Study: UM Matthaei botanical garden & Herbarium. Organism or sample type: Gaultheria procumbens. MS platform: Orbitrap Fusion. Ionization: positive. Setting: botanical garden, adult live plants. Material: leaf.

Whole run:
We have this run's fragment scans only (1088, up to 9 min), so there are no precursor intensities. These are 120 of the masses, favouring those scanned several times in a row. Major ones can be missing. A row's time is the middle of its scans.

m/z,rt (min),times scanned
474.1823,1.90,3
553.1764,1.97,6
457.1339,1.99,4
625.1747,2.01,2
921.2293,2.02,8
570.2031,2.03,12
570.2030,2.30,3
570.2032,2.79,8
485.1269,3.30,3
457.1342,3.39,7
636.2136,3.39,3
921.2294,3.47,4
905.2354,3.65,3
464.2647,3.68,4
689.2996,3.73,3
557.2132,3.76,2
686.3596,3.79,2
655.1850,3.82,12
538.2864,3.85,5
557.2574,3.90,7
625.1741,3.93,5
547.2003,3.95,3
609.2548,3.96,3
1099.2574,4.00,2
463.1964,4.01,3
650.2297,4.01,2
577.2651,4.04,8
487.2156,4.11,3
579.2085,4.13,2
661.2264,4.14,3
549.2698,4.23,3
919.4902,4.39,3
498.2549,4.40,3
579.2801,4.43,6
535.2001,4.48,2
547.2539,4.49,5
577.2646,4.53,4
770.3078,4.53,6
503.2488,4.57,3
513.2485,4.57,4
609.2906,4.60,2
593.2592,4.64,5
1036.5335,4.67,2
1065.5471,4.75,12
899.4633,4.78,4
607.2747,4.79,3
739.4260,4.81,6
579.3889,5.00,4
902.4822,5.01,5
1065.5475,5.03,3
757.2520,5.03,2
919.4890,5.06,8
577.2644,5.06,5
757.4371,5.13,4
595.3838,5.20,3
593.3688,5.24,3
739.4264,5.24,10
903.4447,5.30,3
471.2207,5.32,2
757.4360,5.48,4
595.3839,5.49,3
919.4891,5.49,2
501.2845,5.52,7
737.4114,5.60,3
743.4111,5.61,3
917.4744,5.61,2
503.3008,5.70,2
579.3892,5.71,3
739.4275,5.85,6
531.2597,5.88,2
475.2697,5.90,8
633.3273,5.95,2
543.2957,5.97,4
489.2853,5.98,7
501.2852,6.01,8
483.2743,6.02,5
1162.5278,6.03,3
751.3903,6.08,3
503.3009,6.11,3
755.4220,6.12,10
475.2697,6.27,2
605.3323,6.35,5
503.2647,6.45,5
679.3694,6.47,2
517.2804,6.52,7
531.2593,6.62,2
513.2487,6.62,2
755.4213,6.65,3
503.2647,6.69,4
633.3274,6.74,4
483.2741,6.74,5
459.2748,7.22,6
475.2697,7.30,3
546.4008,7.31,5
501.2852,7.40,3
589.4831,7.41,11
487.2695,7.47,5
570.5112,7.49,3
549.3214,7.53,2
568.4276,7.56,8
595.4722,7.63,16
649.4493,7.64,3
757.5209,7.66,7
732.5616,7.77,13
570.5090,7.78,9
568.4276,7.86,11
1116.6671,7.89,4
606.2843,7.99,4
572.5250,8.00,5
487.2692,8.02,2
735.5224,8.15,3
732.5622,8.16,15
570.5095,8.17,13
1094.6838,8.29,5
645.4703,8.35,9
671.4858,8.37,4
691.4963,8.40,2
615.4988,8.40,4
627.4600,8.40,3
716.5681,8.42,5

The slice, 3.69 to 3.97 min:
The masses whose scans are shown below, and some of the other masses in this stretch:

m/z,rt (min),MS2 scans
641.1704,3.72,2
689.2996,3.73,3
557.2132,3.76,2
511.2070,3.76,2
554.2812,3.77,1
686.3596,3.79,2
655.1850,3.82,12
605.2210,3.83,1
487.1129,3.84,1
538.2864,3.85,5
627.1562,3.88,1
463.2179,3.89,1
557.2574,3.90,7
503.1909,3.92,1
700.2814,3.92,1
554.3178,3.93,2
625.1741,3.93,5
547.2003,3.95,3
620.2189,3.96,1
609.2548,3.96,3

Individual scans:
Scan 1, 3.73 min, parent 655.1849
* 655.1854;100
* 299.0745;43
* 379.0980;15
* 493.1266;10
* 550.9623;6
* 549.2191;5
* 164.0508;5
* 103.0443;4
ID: C27H36NaO17+; most likely C27H36O17 as [M+Na]+. No structure assigned. A better scan would help confirm this. Confidence 0.87.
Peak formulas, by exact mass: 299.0745 C11H16NaO8+; 655.1854 precursor

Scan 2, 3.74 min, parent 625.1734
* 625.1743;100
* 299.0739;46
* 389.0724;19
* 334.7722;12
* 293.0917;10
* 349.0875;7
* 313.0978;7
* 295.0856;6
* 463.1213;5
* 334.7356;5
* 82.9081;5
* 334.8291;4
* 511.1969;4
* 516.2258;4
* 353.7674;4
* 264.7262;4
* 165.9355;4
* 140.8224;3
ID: Best ion formula, uncertain: C28H33O16+. A better scan would help confirm this.

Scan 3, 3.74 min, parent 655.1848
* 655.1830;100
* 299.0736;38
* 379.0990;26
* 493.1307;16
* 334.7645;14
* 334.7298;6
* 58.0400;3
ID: C27H36NaO17+; most likely C27H36O17 as [M+Na]+. No structure assigned. Confidence 0.95.
Peak formulas, by exact mass: 299.0736 C11H16NaO8+; 379.0990 C16H20NaO9+; 493.1307 C21H26NaO12+ (C6H10O5 lost); 655.1830 precursor

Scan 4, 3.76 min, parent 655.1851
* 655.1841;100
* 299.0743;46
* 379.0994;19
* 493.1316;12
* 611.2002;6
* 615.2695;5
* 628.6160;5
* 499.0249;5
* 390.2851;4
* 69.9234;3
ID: C27H36NaO17+; most likely C27H36O17 as [M+Na]+. No structure assigned. Confidence 0.95.
Peak formulas, by exact mass: 299.0743 C11H16NaO8+; 379.0994 C16H20NaO9+; 493.1316 C21H26NaO12+ (C6H10O5 lost); 655.1841 precursor

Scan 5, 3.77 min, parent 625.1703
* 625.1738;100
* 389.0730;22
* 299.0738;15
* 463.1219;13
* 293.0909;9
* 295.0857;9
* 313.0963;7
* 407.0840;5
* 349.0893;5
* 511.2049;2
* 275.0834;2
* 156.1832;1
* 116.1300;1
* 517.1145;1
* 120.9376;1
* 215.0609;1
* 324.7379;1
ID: C26H34NaO16+; most likely C26H34O16 as [M+Na]+. No structure assigned. A better scan would help confirm this. Confidence 0.71.
Peak formulas, by exact mass: 299.0738 C11H16NaO8+; 349.0893 C15H18NaO8+; 389.0730 C15H17O12+; 407.0840 C15H19O13+; 463.1219 C20H24NaO11+ (C6H10O5 lost); 517.1145 C19H26NaO15+ (C7H8O lost); 625.1738 precursor

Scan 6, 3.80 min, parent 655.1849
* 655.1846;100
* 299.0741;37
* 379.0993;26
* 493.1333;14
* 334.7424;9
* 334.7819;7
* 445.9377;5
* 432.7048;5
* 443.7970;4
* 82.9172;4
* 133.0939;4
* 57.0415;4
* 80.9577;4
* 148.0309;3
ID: Best ion formula, uncertain: C27H36NaO17+. A better scan would help confirm this. Confidence 0.78.
Peak formulas, by exact mass: 299.0741 C11H16NaO8+; 379.0993 C16H20NaO9+; 493.1333 C21H26NaO12+ (C6H10O5 lost); 655.1846 precursor

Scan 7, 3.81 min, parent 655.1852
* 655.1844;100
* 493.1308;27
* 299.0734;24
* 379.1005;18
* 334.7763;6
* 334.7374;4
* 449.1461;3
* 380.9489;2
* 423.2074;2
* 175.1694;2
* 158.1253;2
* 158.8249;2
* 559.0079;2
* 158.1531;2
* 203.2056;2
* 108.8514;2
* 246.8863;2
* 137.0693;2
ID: Best ion formula, uncertain: C27H36NaO17+. A better scan would help confirm this. Confidence 0.78.
Peak formulas, by exact mass: 175.1694 C10H23O2+; 299.0734 C11H16NaO8+; 379.1005 C16H20NaO9+; 449.1461 C22H25O10+; 493.1308 C21H26NaO12+ (C6H10O5 lost); 655.1844 precursor

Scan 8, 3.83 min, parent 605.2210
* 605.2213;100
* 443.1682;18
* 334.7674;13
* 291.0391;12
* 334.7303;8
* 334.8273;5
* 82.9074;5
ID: Best ion formula, uncertain: C28H38NaO13+.

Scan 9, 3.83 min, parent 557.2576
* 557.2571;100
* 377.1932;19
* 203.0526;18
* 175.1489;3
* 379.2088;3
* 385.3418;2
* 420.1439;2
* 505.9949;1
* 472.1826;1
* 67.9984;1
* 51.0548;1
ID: Tentatively CC1=C(C=CC(C)OC2OC(CO)C(O)C(O)C2O)C(C)(C)CC(OC2OC(CO)C(O)C(O)C2O)C1 or a related isomer (C25H42O12, [M+Na]+). Confidence 0.60. Likely class: Prenol lipids.
Peak formulas, by exact mass: 175.1489 C13H19+; 203.0526 C6H12NaO6+; 377.1932 C19H30NaO6+ (C6H12O6 lost); 379.2088 C19H32NaO6+ (C6H10O6 lost); 557.2571 precursor

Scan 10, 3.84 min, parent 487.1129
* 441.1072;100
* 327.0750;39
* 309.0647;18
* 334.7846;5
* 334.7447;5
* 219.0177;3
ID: Likely metal adduct ion. Confidence 0.55.

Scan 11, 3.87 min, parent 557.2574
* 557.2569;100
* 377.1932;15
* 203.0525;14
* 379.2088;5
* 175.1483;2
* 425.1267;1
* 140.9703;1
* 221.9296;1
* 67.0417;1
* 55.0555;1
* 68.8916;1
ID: Tentatively CC1=C(C=CC(C)OC2OC(CO)C(O)C(O)C2O)C(C)(C)CC(OC2OC(CO)C(O)C(O)C2O)C1 or a related isomer (C25H42O12, [M+Na]+). Confidence 0.61. Likely class: Prenol lipids.
Peak formulas, by exact mass: 175.1483 C13H19+; 203.0525 C6H12NaO6+; 377.1932 C19H30NaO6+ (C6H12O6 lost); 379.2088 C19H32NaO6+ (C6H10O6 lost); 557.2569 precursor

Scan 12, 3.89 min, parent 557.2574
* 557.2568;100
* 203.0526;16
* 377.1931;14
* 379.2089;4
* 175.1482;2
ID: Tentatively CC1=C(C=CC(C)OC2OC(CO)C(O)C(O)C2O)C(C)(C)CC(OC2OC(CO)C(O)C(O)C2O)C1 or a related isomer (C25H42O12, [M+Na]+). Confidence 0.61. Likely class: Prenol lipids.
Peak formulas, by exact mass: 175.1482 C13H19+; 203.0526 C6H12NaO6+; 377.1931 C19H30NaO6+ (C6H12O6 lost); 379.2089 C19H32NaO6+ (C6H10O6 lost); 557.2568 precursor

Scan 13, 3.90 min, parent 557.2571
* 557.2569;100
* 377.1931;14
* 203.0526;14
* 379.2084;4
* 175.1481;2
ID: Tentatively CC1=C(C=CC(C)OC2OC(CO)C(O)C(O)C2O)C(C)(C)CC(OC2OC(CO)C(O)C(O)C2O)C1 or a related isomer (C25H42O12, [M+Na]+). Confidence 0.61. Likely class: Prenol lipids.
Peak formulas, by exact mass: 175.1481 C13H19+; 203.0526 C6H12NaO6+; 377.1931 C19H30NaO6+ (C6H12O6 lost); 379.2084 C19H32NaO6+ (C6H10O6 lost); 557.2569 precursor

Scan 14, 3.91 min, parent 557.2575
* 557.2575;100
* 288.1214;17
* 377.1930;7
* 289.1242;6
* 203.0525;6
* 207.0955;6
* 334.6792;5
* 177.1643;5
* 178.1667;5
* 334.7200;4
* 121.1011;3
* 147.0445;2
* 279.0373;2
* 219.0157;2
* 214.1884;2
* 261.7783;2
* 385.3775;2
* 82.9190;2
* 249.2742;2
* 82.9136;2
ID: Best ion formula, uncertain: C25H42NaO12+.

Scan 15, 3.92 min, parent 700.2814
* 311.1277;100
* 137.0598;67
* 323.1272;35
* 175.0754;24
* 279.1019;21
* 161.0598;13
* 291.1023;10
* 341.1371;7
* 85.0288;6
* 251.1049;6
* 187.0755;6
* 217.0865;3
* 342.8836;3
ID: Tentatively COc1cc(C2Oc3c(OC)cc(C=CCOC4OC(CO)C(O)C(O)C4O)cc3C2CO)ccc1OC1OC(CO)C(O)C(O)C1O or a related isomer (C32H42O16, [M+NH4]+). Confidence 0.53. Likely class: 2-arylbenzofuran flavonoids.
Peak formulas, by exact mass: 85.0288 C4H5O2+; 137.0598 C8H9O2+; 161.0598 C10H9O2+; 175.0754 C11H11O2+; 187.0755 C12H11O2+; 279.1019 C18H15O3+; 291.1023 C19H15O3+; 311.1277 C19H19O4+; 323.1272 C20H19O4+; 341.1371 C20H21O5+

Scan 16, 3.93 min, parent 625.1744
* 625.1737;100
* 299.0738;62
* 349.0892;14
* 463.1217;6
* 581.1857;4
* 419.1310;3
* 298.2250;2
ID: C26H34NaO16+; most likely C26H34O16 as [M+Na]+. No structure assigned. Confidence 0.91.
Peak formulas, by exact mass: 299.0738 C11H16NaO8+; 349.0892 C15H18NaO8+; 419.1310 C19H24NaO9+; 463.1217 C20H24NaO11+ (C6H10O5 lost); 581.1857 C25H34NaO14+ (CO2 lost); 625.1737 precursor

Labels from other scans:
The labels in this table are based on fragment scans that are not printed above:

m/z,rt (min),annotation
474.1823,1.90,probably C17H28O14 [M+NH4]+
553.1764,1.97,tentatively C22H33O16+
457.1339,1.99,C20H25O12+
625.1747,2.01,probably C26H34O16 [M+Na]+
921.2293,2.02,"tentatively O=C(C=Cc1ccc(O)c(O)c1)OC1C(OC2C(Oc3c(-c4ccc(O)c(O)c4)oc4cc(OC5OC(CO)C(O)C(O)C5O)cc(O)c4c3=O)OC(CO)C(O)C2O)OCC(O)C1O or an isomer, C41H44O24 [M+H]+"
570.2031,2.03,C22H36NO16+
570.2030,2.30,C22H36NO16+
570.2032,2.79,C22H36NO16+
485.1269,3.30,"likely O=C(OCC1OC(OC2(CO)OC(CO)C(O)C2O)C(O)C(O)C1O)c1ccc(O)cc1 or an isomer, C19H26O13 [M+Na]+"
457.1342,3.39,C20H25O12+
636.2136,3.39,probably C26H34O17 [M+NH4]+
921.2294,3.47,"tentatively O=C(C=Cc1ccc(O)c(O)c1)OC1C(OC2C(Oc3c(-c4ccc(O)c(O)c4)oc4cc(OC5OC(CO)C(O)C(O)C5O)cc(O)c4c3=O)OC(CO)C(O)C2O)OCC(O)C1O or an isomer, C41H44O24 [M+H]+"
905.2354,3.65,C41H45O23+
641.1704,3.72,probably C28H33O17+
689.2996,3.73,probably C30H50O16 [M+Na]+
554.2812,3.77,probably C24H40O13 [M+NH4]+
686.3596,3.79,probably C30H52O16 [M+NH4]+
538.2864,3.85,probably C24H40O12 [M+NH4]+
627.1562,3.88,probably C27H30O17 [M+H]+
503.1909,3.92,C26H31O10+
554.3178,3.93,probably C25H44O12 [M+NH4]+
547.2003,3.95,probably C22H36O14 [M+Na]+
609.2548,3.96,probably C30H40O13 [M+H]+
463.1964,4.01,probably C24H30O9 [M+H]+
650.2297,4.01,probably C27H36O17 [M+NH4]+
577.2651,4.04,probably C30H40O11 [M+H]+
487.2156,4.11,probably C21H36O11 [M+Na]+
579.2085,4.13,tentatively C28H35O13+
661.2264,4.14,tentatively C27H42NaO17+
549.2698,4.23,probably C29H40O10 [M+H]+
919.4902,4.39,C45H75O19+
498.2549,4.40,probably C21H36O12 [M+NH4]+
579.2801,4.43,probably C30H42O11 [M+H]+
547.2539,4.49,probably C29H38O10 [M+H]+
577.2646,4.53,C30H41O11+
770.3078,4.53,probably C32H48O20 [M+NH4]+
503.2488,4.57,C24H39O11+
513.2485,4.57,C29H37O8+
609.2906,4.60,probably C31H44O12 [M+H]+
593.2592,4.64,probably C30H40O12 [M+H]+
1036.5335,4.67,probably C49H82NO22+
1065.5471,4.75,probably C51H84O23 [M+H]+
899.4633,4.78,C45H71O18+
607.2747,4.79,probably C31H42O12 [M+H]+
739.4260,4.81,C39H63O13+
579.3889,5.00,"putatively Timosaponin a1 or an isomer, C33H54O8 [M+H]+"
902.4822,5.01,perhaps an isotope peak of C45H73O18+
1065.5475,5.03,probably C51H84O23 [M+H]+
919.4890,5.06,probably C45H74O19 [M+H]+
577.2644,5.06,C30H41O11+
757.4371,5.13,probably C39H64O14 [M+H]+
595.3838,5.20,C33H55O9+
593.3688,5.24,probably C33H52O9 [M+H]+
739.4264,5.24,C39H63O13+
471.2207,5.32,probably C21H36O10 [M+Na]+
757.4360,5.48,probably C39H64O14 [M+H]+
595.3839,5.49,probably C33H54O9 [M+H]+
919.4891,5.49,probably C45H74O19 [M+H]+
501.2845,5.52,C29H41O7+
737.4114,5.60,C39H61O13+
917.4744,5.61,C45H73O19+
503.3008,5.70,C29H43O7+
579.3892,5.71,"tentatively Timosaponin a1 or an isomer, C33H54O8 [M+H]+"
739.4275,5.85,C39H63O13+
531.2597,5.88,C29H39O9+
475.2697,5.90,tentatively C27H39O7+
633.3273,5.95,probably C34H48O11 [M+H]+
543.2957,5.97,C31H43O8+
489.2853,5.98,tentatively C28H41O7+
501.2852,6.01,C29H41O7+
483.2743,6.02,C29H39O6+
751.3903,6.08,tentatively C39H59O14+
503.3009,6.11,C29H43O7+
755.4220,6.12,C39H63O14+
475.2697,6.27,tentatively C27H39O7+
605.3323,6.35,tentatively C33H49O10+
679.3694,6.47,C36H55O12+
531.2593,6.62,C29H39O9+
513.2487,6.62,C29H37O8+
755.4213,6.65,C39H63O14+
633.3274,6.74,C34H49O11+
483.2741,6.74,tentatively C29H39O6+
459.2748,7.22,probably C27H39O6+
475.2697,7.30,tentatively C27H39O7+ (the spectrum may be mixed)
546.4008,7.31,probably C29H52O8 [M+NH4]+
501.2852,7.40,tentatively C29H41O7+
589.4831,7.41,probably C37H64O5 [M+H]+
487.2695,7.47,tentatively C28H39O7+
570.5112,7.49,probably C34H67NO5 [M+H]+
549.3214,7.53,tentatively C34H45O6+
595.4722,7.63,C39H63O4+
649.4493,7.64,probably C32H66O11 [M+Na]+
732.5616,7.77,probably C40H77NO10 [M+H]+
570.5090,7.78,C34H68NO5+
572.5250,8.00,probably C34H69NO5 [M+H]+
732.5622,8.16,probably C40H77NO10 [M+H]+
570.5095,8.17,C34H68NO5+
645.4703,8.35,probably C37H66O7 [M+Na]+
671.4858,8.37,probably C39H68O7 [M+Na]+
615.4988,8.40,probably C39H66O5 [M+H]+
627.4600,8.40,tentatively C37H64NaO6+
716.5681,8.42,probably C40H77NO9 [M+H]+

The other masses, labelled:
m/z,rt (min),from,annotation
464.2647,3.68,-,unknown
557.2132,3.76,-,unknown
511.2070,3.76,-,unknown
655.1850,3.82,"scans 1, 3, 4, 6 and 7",probably C27H36O17 [M+Na]+
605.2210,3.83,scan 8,tentatively C28H38NaO13+
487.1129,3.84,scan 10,probably a metal adduct ion
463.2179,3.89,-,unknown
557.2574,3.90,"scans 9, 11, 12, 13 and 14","tentatively CC1=C(C=CC(C)OC2OC(CO)C(O)C(O)C2O)C(C)(C)CC(OC2OC(CO)C(O)C(O)C2O)C1 or an isomer, C25H42O12 [M+Na]+"
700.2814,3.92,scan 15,"tentatively COc1cc(C2Oc3c(OC)cc(C=CCOC4OC(CO)C(O)C(O)C4O)cc3C2CO)ccc1OC1OC(CO)C(O)C(O)C1O or an isomer, C32H42O16 [M+NH4]+"
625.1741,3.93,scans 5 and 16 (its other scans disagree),probably C26H34O16 [M+Na]+
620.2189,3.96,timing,probably [M+NH4]+ of the molecule that gives 625.1741 (C26H34O16)
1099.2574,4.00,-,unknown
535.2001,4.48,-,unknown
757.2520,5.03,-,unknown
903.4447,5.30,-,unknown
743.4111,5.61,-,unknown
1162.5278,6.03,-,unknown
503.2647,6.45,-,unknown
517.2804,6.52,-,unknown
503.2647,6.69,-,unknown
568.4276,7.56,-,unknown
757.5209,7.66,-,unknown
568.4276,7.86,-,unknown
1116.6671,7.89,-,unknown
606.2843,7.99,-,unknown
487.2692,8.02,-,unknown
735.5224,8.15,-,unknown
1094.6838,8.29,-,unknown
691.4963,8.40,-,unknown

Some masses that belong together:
- At 3.93 min, 2 masses probably come from one molecule, C26H34O16: 625.1741 [M+Na]+ and 620.2189 [M+NH4]+.